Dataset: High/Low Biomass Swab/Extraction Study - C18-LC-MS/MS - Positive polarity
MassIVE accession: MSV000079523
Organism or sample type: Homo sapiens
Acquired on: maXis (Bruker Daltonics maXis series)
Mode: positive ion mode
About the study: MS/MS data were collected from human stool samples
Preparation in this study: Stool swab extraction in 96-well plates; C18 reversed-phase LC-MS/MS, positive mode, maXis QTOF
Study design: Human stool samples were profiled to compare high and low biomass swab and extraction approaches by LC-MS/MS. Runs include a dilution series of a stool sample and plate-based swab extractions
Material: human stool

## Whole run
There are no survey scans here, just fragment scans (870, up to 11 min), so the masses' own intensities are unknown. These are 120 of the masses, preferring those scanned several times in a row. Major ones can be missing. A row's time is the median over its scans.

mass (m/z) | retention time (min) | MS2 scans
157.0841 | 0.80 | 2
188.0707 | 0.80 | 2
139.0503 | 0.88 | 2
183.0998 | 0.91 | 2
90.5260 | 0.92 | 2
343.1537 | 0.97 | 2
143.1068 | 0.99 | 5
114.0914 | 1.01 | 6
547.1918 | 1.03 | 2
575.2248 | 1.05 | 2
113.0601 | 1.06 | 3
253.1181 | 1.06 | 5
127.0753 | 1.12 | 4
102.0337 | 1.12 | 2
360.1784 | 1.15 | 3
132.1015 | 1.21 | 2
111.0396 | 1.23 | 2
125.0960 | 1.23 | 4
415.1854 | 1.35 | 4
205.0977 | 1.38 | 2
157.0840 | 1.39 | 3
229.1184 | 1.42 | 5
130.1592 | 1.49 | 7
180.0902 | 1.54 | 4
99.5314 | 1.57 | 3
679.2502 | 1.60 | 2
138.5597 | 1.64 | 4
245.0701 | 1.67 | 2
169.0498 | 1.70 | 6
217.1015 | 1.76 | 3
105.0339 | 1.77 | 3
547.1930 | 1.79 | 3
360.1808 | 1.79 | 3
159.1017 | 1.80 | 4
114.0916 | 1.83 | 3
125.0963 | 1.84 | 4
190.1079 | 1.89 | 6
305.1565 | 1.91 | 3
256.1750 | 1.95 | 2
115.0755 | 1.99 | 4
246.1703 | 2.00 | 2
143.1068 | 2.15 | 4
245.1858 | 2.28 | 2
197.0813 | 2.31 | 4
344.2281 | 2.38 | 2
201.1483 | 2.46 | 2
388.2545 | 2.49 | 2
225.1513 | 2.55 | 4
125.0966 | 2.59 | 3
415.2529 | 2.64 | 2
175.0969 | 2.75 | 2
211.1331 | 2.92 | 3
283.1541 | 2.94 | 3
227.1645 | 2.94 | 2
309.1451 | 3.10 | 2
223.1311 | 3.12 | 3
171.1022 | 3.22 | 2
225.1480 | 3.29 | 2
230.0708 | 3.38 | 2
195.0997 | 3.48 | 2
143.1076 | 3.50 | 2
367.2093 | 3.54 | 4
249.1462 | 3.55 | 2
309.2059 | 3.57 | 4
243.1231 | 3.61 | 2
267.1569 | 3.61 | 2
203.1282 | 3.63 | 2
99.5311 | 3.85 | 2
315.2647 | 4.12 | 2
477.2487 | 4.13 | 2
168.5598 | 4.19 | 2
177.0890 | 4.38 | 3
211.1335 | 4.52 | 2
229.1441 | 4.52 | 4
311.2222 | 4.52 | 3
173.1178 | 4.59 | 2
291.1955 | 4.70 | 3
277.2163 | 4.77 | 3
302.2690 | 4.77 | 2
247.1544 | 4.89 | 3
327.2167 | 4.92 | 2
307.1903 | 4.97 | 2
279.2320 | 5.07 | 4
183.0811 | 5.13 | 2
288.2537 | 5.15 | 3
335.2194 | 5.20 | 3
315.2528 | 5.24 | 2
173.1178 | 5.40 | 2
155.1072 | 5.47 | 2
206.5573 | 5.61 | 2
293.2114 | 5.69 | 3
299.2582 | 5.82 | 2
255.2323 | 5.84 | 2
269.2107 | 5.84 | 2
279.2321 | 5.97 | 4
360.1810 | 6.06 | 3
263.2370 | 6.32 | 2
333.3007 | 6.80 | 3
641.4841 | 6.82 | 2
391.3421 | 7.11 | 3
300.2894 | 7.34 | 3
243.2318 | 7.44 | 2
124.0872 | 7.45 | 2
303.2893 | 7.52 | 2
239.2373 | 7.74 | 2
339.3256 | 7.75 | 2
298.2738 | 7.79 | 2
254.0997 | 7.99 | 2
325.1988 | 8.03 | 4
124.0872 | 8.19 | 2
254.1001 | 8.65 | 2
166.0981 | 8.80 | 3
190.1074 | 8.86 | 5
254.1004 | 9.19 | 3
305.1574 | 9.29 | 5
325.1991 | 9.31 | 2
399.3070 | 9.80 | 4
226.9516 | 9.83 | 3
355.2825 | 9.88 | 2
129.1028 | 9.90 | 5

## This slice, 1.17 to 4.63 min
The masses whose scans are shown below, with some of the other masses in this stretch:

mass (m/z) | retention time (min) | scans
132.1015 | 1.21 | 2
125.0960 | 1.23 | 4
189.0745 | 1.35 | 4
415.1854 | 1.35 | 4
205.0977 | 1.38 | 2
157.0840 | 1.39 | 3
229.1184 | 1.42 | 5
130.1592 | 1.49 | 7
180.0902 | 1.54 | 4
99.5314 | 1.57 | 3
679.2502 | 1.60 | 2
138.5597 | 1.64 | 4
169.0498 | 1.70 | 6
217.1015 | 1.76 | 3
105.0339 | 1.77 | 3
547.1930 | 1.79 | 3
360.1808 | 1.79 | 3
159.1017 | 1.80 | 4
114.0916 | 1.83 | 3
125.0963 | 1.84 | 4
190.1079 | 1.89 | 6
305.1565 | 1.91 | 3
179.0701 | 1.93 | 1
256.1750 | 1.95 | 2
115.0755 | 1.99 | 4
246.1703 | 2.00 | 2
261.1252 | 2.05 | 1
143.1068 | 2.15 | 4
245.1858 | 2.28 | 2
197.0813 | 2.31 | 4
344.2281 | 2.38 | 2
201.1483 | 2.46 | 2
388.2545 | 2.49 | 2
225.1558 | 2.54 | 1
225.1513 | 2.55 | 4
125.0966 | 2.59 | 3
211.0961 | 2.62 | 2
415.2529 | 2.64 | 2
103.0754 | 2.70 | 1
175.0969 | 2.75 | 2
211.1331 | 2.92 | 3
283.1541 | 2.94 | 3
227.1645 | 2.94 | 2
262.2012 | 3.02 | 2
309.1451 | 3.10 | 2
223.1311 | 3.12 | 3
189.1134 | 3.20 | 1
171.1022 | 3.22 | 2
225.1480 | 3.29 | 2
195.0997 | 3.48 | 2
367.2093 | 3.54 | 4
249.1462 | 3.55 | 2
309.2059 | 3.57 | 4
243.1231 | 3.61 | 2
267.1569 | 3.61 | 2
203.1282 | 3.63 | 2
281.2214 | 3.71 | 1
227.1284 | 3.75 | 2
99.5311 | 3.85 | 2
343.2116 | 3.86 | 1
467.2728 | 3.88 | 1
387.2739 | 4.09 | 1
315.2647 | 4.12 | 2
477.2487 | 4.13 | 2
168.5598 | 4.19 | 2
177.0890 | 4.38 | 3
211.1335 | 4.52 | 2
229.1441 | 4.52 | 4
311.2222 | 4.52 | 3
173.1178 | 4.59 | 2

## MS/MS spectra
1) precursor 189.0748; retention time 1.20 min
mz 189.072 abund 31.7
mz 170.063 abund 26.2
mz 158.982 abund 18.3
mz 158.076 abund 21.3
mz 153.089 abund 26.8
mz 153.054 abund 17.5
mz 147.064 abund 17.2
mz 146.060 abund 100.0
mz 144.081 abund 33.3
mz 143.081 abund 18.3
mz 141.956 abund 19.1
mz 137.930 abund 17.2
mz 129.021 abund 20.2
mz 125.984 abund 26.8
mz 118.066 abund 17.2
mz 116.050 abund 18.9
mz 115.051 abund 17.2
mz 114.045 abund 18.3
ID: Tentative composition C11H10NO2+. What was isolated is the M+1 isotope of that ion.

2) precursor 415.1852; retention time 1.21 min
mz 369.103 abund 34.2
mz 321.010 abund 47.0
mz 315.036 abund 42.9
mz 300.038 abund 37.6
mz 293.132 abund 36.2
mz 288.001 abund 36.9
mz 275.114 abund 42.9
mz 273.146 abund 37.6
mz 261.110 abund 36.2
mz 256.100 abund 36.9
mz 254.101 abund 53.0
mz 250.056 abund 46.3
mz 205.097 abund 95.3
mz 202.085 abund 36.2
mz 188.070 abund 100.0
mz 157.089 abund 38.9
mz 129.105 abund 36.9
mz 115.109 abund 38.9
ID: Tentative composition C22H27N2O6+. A better scan would help confirm this.
Peak formulas, by exact mass: m/z 273.146 C12H21N2O5+; m/z 254.101 C12H16NO5+; m/z 205.097 C11H13N2O2+; m/z 202.085 C12H12NO2+; m/z 188.070 C11H10NO2+

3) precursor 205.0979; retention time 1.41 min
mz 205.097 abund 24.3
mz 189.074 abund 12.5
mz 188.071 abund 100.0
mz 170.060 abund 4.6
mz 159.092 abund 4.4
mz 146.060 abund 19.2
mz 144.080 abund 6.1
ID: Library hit: Tryptophan; C11H12N2O2; [M+H]+; NC(Cc1c[nH]c2ccccc12)C(=O)O. Alternative with the same formula: O=C(O)CNCc1c[nH]c2ccccc12. Compound class: Indoles and derivatives.
Peak formulas, by exact mass: m/z 205.097 precursor; m/z 188.071 C11H10NO2+; m/z 170.060 C11H8NO+; m/z 159.092 C10H11N2+; m/z 146.060 C9H8NO+; m/z 144.080 C10H10N+

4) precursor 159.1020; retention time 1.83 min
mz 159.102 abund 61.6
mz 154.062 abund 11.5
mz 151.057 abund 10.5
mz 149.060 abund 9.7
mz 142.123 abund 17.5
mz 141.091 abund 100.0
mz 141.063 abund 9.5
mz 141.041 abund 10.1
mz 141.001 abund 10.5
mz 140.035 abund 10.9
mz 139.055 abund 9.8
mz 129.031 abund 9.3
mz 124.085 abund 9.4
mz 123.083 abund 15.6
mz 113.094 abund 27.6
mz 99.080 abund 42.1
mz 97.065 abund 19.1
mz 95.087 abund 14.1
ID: The ion is C8H15O3+.
Peak formulas, by exact mass: m/z 159.102 precursor; m/z 141.091 C8H13O2+; m/z 99.080 C6H11O+; m/z 97.065 C6H9O+
Structure candidates for C8H14O3 [M+H]+, most likely first: 0.06 5-Oxooctanoic acid, CCCC(=O)CCCC(=O)O; 0.05 Mollisilactone, CC(C)CC1CC(O)C(=O)O1; 0.04 4-(2-hydroxyethyl)-3,4-dimethyloxolan-2-one, CC1C(=O)OCC1(C)CCO; 0.04 4-hydroxy-4-propan-2-yloxan-2-one, CC(C)C1(O)CCOC(=O)C1; 0.81 none of these

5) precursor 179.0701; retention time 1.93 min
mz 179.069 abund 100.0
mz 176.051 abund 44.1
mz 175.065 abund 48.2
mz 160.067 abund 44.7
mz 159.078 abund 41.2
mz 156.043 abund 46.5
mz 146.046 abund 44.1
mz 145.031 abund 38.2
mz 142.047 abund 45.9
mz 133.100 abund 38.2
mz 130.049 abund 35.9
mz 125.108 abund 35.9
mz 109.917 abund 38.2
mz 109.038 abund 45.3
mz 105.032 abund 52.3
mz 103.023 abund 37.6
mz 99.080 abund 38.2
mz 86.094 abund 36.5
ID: Tentative composition C10H11O3+. Some main peaks are unassigned, so the spectrum may be mixed.

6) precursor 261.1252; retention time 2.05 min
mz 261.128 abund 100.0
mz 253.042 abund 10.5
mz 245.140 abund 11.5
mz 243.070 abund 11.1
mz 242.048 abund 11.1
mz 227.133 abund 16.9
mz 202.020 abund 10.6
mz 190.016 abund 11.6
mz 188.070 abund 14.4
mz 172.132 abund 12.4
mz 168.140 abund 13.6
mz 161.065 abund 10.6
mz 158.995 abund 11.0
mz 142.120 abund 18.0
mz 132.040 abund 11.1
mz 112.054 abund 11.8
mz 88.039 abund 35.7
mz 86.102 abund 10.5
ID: By mass alone: 88.039 C3H6NO2+.

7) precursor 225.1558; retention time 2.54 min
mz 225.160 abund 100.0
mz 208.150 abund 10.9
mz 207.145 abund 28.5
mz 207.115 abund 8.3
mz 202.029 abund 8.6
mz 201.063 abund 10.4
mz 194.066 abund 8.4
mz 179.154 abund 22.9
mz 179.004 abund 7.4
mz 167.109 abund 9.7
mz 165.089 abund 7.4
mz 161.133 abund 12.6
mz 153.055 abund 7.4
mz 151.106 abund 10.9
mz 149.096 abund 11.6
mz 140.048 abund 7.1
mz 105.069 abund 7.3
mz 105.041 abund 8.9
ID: Mass differences fit H2O to 207.145.

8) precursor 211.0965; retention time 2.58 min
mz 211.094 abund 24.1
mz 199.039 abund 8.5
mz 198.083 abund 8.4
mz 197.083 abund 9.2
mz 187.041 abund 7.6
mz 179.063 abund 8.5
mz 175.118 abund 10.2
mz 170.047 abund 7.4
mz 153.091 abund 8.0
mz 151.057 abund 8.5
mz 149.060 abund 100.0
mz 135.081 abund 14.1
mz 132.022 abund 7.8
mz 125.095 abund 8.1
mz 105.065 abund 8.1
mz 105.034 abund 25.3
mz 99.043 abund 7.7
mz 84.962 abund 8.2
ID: The ion is C11H15O4+.
Peak formulas, by exact mass: m/z 153.091 C9H13O2+; m/z 149.060 C9H9O2+; m/z 135.081 C9H11O+; m/z 125.095 C8H13O+; m/z 105.034 C7H5O+; m/z 99.043 C5H7O2+

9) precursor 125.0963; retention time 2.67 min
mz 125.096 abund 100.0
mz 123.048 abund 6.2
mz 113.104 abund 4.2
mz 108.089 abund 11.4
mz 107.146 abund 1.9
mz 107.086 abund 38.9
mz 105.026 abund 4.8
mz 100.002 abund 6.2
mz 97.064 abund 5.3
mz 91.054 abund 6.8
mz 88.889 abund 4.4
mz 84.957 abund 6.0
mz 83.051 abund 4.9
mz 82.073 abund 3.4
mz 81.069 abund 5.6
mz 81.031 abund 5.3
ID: The ion is C8H13O+.
Peak formulas, by exact mass: m/z 125.096 precursor; m/z 107.086 C8H11+; m/z 97.064 C6H9O+; m/z 91.054 C7H7+; m/z 83.051 C5H7O+; m/z 81.069 C6H9+
Structure candidates for C8H12O [M+H]+, most likely first: 0.17 2,3-Dimethyl-2-cyclohexen-1-one, CC1=C(C)C(=O)CCC1; 0.08 2-butylfuran, CCCCc1ccco1; 0.75 none of these

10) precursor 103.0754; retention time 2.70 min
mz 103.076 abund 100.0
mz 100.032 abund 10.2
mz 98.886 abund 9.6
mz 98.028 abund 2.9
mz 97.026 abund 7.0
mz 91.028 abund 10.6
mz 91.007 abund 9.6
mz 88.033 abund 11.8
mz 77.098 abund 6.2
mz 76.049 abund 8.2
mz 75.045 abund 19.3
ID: Ion C5H11O2+, likely [M+H]+ of C5H10O2; structure open.

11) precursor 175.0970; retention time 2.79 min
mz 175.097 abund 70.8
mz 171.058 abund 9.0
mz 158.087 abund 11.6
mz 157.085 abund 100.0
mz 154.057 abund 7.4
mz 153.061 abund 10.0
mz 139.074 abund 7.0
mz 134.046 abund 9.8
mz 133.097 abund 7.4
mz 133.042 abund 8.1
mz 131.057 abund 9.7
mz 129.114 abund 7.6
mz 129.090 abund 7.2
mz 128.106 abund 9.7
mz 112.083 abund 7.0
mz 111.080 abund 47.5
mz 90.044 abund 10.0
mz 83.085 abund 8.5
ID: Ion C8H15O4+, likely [M+H]+ of C8H14O4; structure open.
Peak formulas, by exact mass: m/z 175.097 precursor; m/z 157.085 C8H13O3+; m/z 111.080 C7H11O+; m/z 83.085 C6H11+

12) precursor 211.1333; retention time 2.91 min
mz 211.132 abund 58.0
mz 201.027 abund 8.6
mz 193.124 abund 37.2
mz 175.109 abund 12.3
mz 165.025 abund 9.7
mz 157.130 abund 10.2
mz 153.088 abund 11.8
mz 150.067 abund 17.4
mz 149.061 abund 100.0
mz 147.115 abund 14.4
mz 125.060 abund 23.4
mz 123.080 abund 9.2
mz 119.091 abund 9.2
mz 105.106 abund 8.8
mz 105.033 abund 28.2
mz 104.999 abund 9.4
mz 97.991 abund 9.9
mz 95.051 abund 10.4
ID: The ion is C12H19O3+.
Peak formulas, by exact mass: m/z 211.132 precursor; m/z 193.124 C12H17O2+; m/z 149.061 C9H9O2+; m/z 125.060 C7H9O2+; m/z 123.080 C8H11O+; m/z 105.033 C7H5O+

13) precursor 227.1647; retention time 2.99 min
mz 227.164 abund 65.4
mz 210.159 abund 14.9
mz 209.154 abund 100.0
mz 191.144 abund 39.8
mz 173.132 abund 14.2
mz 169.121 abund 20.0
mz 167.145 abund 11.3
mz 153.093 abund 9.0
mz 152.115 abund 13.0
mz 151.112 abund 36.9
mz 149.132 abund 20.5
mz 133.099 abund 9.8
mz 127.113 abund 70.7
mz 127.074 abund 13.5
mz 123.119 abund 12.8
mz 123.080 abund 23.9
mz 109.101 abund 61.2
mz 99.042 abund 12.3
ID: The ion is C13H23O3+.
Peak formulas, by exact mass: m/z 227.164 precursor; m/z 209.154 C13H21O2+; m/z 191.144 C13H19O+; m/z 173.132 C13H17+; m/z 169.121 C10H17O2+; m/z 167.145 C11H19O+; m/z 151.112 C10H15O+; m/z 149.132 C11H17+; m/z 127.113 C8H15O+; m/z 127.074 C7H11O2+; m/z 123.080 C8H11O+; m/z 109.101 C8H13+

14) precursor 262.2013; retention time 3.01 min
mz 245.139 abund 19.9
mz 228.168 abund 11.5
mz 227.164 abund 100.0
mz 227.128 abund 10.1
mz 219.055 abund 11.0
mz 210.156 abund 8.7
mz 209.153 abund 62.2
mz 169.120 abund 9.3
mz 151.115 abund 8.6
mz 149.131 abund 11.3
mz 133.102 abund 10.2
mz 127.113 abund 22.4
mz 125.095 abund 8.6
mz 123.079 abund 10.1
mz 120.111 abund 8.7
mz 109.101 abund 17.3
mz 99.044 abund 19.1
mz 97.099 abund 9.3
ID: Ion C13H28NO4+, likely [M+NH4]+ of C13H24O4; structure open.
Peak formulas, by exact mass: m/z 227.164 C13H23O3+; m/z 209.153 C13H21O2+; m/z 149.131 C11H17+; m/z 133.102 C10H13+; m/z 127.113 C8H15O+; m/z 125.095 C8H13O+; m/z 123.079 C8H11O+; m/z 109.101 C8H13+; m/z 99.044 C5H7O2+

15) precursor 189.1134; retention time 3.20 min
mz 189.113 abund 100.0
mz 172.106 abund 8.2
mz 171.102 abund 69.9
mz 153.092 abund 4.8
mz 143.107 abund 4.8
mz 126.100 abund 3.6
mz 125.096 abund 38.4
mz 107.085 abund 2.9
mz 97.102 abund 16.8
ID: Level 2: Azelaic acid | C9H16O4 | [M+H]+ | O=C(O)CCCCCCCC(=O)O. (Lipids and lipid-like molecules > Fatty Acyls).
Peak formulas, by exact mass: m/z 189.113 precursor; m/z 171.102 C9H15O3+; m/z 153.092 C9H13O2+; m/z 143.107 C8H15O2+; m/z 125.096 C8H13O+; m/z 107.085 C8H11+; m/z 97.102 C7H13+

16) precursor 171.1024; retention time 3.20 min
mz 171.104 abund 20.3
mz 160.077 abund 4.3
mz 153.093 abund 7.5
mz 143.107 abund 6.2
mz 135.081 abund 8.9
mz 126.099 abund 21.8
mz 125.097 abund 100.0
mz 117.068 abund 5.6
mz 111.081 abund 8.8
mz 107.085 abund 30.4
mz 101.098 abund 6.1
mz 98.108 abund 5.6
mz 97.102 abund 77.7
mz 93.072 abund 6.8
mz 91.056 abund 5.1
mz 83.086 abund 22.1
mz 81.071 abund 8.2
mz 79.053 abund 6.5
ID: Appears at about the same time as scan 15, and the two masses fit one molecule, C9H16O4, as [M+H]+ there and [M+H-H2O]+ here. So this ion is probably C9H15O3+.
Peak formulas, by exact mass: m/z 171.104 precursor; m/z 143.107 C8H15O2+; m/z 135.081 C9H11O+; m/z 125.097 C8H13O+; m/z 111.081 C7H11O+; m/z 107.085 C8H11+; m/z 97.102 C7H13+; m/z 83.086 C6H11+; m/z 81.071 C6H9+; m/z 79.053 C6H7+

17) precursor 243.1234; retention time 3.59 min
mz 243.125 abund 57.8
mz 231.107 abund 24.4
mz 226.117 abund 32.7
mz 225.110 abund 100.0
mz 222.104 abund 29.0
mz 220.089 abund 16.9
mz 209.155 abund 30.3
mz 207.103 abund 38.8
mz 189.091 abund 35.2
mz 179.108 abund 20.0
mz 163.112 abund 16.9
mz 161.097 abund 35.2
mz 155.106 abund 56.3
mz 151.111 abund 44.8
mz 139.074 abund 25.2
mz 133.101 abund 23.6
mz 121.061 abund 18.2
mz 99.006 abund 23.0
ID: Tentative composition C12H19O5+.
Peak formulas, by exact mass: m/z 243.125 precursor; m/z 225.110 C12H17O4+; m/z 207.103 C12H15O3+; m/z 189.091 C12H13O2+; m/z 179.108 C11H15O2+; m/z 163.112 C11H15O+; m/z 161.097 C11H13O+; m/z 155.106 C9H15O2+; m/z 151.111 C10H15O+; m/z 139.074 C8H11O2+; m/z 133.101 C10H13+; m/z 99.006 C4H3O3+

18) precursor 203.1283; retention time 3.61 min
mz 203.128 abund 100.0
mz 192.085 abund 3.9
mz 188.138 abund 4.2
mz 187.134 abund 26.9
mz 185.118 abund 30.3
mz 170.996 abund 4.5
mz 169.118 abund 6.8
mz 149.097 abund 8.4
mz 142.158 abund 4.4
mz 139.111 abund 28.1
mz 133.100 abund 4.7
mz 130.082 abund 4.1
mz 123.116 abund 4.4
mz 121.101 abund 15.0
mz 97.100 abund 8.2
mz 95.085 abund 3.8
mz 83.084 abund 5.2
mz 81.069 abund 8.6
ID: The ion is best explained as C10H19O4+.
Peak formulas, by exact mass: m/z 203.128 precursor; m/z 185.118 C10H17O3+; m/z 149.097 C10H13O+; m/z 139.111 C9H15O+; m/z 123.116 C9H15+; m/z 121.101 C9H13+; m/z 97.100 C7H13+; m/z 95.085 C7H11+; m/z 83.084 C6H11+; m/z 81.069 C6H9+

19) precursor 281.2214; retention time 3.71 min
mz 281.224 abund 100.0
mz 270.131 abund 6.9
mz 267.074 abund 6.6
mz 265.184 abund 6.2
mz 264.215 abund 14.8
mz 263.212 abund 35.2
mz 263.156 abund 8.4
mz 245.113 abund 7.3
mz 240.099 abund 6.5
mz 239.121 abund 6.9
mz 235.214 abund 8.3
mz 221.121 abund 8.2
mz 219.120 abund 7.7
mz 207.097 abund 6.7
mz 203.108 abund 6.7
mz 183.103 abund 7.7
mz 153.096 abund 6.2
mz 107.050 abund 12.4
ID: Mass differences fit H2O to 263.212, CH2O2 to 235.214.

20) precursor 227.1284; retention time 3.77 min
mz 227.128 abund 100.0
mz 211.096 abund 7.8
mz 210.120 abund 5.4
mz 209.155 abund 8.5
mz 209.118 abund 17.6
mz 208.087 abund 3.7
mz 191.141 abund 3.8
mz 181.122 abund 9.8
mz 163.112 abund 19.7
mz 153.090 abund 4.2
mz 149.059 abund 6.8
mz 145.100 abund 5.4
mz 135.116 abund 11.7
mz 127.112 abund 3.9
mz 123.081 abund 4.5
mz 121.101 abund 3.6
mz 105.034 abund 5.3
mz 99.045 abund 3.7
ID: The ion is C12H19O4+.
Peak formulas, by exact mass: m/z 227.128 precursor; m/z 211.096 C11H15O4+; m/z 209.118 C12H17O3+; m/z 181.122 C11H17O2+; m/z 163.112 C11H15O+; m/z 153.090 C9H13O2+; m/z 149.059 C9H9O2+; m/z 145.100 C11H13+; m/z 135.116 C10H15+; m/z 127.112 C8H15O+; m/z 123.081 C8H11O+; m/z 121.101 C9H13+; m/z 105.034 C7H5O+; m/z 99.045 C5H7O2+

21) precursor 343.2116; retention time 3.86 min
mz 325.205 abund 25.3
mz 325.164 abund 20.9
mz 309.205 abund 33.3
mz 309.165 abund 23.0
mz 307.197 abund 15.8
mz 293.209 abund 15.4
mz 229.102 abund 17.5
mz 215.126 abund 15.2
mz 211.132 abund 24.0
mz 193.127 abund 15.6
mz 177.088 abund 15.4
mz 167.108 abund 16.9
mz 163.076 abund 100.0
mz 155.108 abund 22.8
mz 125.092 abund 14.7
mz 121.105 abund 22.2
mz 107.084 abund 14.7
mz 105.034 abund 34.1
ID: Tentative composition C18H31O6+. Some main peaks are unassigned, so the spectrum may be mixed.

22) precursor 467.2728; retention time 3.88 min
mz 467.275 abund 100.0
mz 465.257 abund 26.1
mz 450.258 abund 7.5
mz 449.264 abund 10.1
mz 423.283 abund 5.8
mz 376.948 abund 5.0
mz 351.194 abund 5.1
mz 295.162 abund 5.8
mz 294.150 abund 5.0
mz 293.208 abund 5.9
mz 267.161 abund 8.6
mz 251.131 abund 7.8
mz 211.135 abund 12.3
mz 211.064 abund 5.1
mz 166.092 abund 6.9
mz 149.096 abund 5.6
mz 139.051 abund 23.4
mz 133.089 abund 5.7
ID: Mass differences fit H2O to 449.264, CO2 to 423.283.

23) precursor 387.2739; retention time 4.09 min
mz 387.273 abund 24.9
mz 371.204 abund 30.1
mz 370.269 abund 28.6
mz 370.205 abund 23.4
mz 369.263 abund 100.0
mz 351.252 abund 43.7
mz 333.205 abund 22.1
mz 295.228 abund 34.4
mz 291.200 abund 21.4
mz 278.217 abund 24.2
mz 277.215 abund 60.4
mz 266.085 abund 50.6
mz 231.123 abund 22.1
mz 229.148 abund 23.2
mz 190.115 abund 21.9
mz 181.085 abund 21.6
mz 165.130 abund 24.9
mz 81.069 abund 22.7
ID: Mass differences fit H2O to 369.263, 2 H2O to 351.252.

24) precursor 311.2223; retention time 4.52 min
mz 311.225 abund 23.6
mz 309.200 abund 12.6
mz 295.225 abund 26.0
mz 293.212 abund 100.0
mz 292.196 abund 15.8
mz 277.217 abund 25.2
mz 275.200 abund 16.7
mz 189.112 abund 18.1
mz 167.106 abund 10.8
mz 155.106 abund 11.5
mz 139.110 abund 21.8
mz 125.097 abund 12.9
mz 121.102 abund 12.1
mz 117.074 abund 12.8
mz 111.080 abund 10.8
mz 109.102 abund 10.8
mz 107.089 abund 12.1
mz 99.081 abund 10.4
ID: The ion is C18H31O4+.
Peak formulas, by exact mass: m/z 311.225 precursor; m/z 293.212 C18H29O3+; m/z 275.200 C18H27O2+; m/z 189.112 C9H17O4+; m/z 167.106 C10H15O2+; m/z 155.106 C9H15O2+; m/z 125.097 C8H13O+; m/z 121.102 C9H13+; m/z 111.080 C7H11O+; m/z 109.102 C8H13+; m/z 99.081 C6H11O+

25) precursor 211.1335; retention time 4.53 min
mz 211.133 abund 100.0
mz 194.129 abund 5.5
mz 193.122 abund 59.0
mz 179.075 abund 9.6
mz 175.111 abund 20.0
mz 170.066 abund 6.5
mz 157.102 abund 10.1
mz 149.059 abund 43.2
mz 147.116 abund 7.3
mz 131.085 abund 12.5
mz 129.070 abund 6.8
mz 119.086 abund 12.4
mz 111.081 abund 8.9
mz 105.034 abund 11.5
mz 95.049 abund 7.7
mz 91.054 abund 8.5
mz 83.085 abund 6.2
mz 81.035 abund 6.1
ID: The ion is C12H19O3+.
Peak formulas, by exact mass: m/z 211.133 precursor; m/z 193.122 C12H17O2+; m/z 175.111 C12H15O+; m/z 157.102 C12H13+; m/z 149.059 C9H9O2+; m/z 147.116 C11H15+; m/z 131.085 C10H11+; m/z 129.070 C10H9+; m/z 119.086 C9H11+; m/z 111.081 C7H11O+; m/z 105.034 C7H5O+; m/z 95.049 C6H7O+; m/z 91.054 C7H7+; m/z 83.085 C6H11+

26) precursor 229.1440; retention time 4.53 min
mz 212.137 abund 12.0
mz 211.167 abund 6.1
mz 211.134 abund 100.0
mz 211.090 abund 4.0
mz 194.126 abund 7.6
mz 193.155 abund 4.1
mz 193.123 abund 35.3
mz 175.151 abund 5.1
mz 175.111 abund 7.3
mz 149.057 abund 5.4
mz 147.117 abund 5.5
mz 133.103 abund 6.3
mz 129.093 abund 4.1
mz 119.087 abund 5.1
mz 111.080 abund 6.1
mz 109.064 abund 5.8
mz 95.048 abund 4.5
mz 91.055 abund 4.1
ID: Ion C12H21O4+, likely [M+H]+ of C12H20O4; structure open.
Peak formulas, by exact mass: m/z 211.134 C12H19O3+; m/z 193.123 C12H17O2+; m/z 175.111 C12H15O+; m/z 147.117 C11H15+; m/z 133.103 C10H13+; m/z 119.087 C9H11+; m/z 111.080 C7H11O+; m/z 109.064 C7H9O+; m/z 95.048 C6H7O+; m/z 91.055 C7H7+

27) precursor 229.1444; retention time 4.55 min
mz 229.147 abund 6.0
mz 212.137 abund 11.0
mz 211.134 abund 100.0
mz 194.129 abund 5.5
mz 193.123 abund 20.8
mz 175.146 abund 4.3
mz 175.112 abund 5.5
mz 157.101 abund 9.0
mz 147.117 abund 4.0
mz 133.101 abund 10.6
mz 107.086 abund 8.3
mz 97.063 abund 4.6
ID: Ion C12H21O4+, likely [M+H]+ of C12H20O4; structure open.
Peak formulas, by exact mass: m/z 211.134 C12H19O3+; m/z 193.123 C12H17O2+; m/z 175.112 C12H15O+; m/z 157.101 C12H13+; m/z 147.117 C11H15+; m/z 133.101 C10H13+; m/z 107.086 C8H11+

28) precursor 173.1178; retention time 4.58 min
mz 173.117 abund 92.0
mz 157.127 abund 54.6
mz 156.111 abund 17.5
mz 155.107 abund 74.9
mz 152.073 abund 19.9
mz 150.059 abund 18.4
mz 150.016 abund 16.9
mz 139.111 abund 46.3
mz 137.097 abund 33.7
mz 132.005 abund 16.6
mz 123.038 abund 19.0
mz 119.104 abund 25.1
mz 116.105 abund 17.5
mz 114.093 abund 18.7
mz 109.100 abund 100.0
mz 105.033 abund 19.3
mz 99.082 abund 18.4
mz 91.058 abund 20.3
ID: Ion C9H17O3+, likely [M+H]+ of C9H16O3; structure open.

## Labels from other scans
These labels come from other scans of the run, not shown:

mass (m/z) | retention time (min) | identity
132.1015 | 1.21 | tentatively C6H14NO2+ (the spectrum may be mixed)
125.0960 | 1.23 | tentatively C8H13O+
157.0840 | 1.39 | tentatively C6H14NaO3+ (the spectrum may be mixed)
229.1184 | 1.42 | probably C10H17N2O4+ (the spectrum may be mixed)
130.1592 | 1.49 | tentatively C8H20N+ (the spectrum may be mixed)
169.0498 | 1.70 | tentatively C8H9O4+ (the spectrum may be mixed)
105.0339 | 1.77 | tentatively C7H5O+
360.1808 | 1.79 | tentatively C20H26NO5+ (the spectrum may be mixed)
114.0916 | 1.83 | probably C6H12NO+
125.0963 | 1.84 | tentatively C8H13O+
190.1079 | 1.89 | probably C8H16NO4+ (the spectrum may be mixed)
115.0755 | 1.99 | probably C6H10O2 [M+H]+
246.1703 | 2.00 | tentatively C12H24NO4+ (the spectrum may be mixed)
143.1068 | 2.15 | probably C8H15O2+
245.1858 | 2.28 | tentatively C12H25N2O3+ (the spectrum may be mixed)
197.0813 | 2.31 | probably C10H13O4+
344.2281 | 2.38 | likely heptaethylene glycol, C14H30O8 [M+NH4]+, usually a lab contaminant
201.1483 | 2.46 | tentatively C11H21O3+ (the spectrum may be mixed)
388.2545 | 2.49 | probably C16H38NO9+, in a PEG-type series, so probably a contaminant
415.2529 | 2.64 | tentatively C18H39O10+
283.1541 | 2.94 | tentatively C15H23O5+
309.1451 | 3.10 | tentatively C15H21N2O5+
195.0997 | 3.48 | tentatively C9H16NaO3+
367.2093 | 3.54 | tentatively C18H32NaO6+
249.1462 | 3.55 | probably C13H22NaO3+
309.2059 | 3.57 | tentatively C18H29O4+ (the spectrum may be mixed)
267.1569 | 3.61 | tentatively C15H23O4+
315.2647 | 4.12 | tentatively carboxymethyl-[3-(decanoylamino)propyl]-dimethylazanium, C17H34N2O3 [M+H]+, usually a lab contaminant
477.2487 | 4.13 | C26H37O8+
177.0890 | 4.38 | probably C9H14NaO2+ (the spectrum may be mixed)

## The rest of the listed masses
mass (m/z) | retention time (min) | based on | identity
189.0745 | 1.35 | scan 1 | perhaps an isotope peak of C11H10NO2+
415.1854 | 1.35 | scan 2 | tentatively C22H27N2O6+
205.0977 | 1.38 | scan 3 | putatively Tryptophan or an isomer, C11H12N2O2 [M+H]+
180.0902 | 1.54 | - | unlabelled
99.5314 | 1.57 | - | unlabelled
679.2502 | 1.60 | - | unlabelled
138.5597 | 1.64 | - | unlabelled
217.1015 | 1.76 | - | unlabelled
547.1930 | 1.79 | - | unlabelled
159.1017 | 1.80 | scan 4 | C8H15O3+
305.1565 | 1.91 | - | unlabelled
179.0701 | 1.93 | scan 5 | tentatively C10H11O3+ (the spectrum may be mixed)
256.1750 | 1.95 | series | probably a PEG-type polymer or detergent, one of a series 44.026 Da apart in neutral mass
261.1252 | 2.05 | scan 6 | unlabelled
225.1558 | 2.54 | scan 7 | unlabelled
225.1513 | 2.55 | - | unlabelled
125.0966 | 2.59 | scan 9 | C8H13O+
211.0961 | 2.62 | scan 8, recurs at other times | C11H15O4+ (perhaps background, or a peak's tail)
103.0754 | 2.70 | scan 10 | probably C5H10O2 [M+H]+
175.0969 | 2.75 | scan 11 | probably C8H14O4 [M+H]+
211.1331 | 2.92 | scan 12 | C12H19O3+
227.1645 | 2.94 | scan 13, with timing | probably [M+H-H2O]+ of the molecule that gives 262.2012 (C13H24O4)
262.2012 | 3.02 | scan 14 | probably C13H24O4 [M+NH4]+
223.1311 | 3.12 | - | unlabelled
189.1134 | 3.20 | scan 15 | putatively Azelaic acid, C9H16O4 [M+H]+
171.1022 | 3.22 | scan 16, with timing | probably [M+H-H2O]+ of the molecule that gives 189.1134 (putatively Azelaic acid)
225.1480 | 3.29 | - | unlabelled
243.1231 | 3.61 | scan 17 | tentatively C12H19O5+
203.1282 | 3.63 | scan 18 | C10H19O4+
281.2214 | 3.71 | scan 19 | unlabelled
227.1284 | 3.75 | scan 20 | C12H19O4+
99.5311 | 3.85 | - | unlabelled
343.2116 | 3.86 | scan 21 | tentatively C18H31O6+ (the spectrum may be mixed)
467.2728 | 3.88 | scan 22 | unlabelled
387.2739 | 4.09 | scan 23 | unlabelled
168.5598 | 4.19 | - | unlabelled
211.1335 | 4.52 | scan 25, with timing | probably [M+H-H2O]+ of the molecule that gives 229.1441 (C12H20O4)
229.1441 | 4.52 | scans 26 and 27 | probably C12H20O4 [M+H]+
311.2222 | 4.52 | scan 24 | C18H31O4+
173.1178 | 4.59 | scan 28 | probably C9H16O3 [M+H]+

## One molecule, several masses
- At 3.02 min, 2 masses probably come from one molecule, C13H24O4: 262.2012 [M+NH4]+ and 227.1645 [M+H-H2O]+.
- At 3.20 min, 2 masses probably come from one molecule, putatively Azelaic acid (C9H16O4): 189.1134 [M+H]+ and 171.1022 [M+H-H2O]+.
- At 4.52 min, 2 masses probably come from one molecule, C12H20O4: 229.1441 [M+H]+ and 211.1335 [M+H-H2O]+.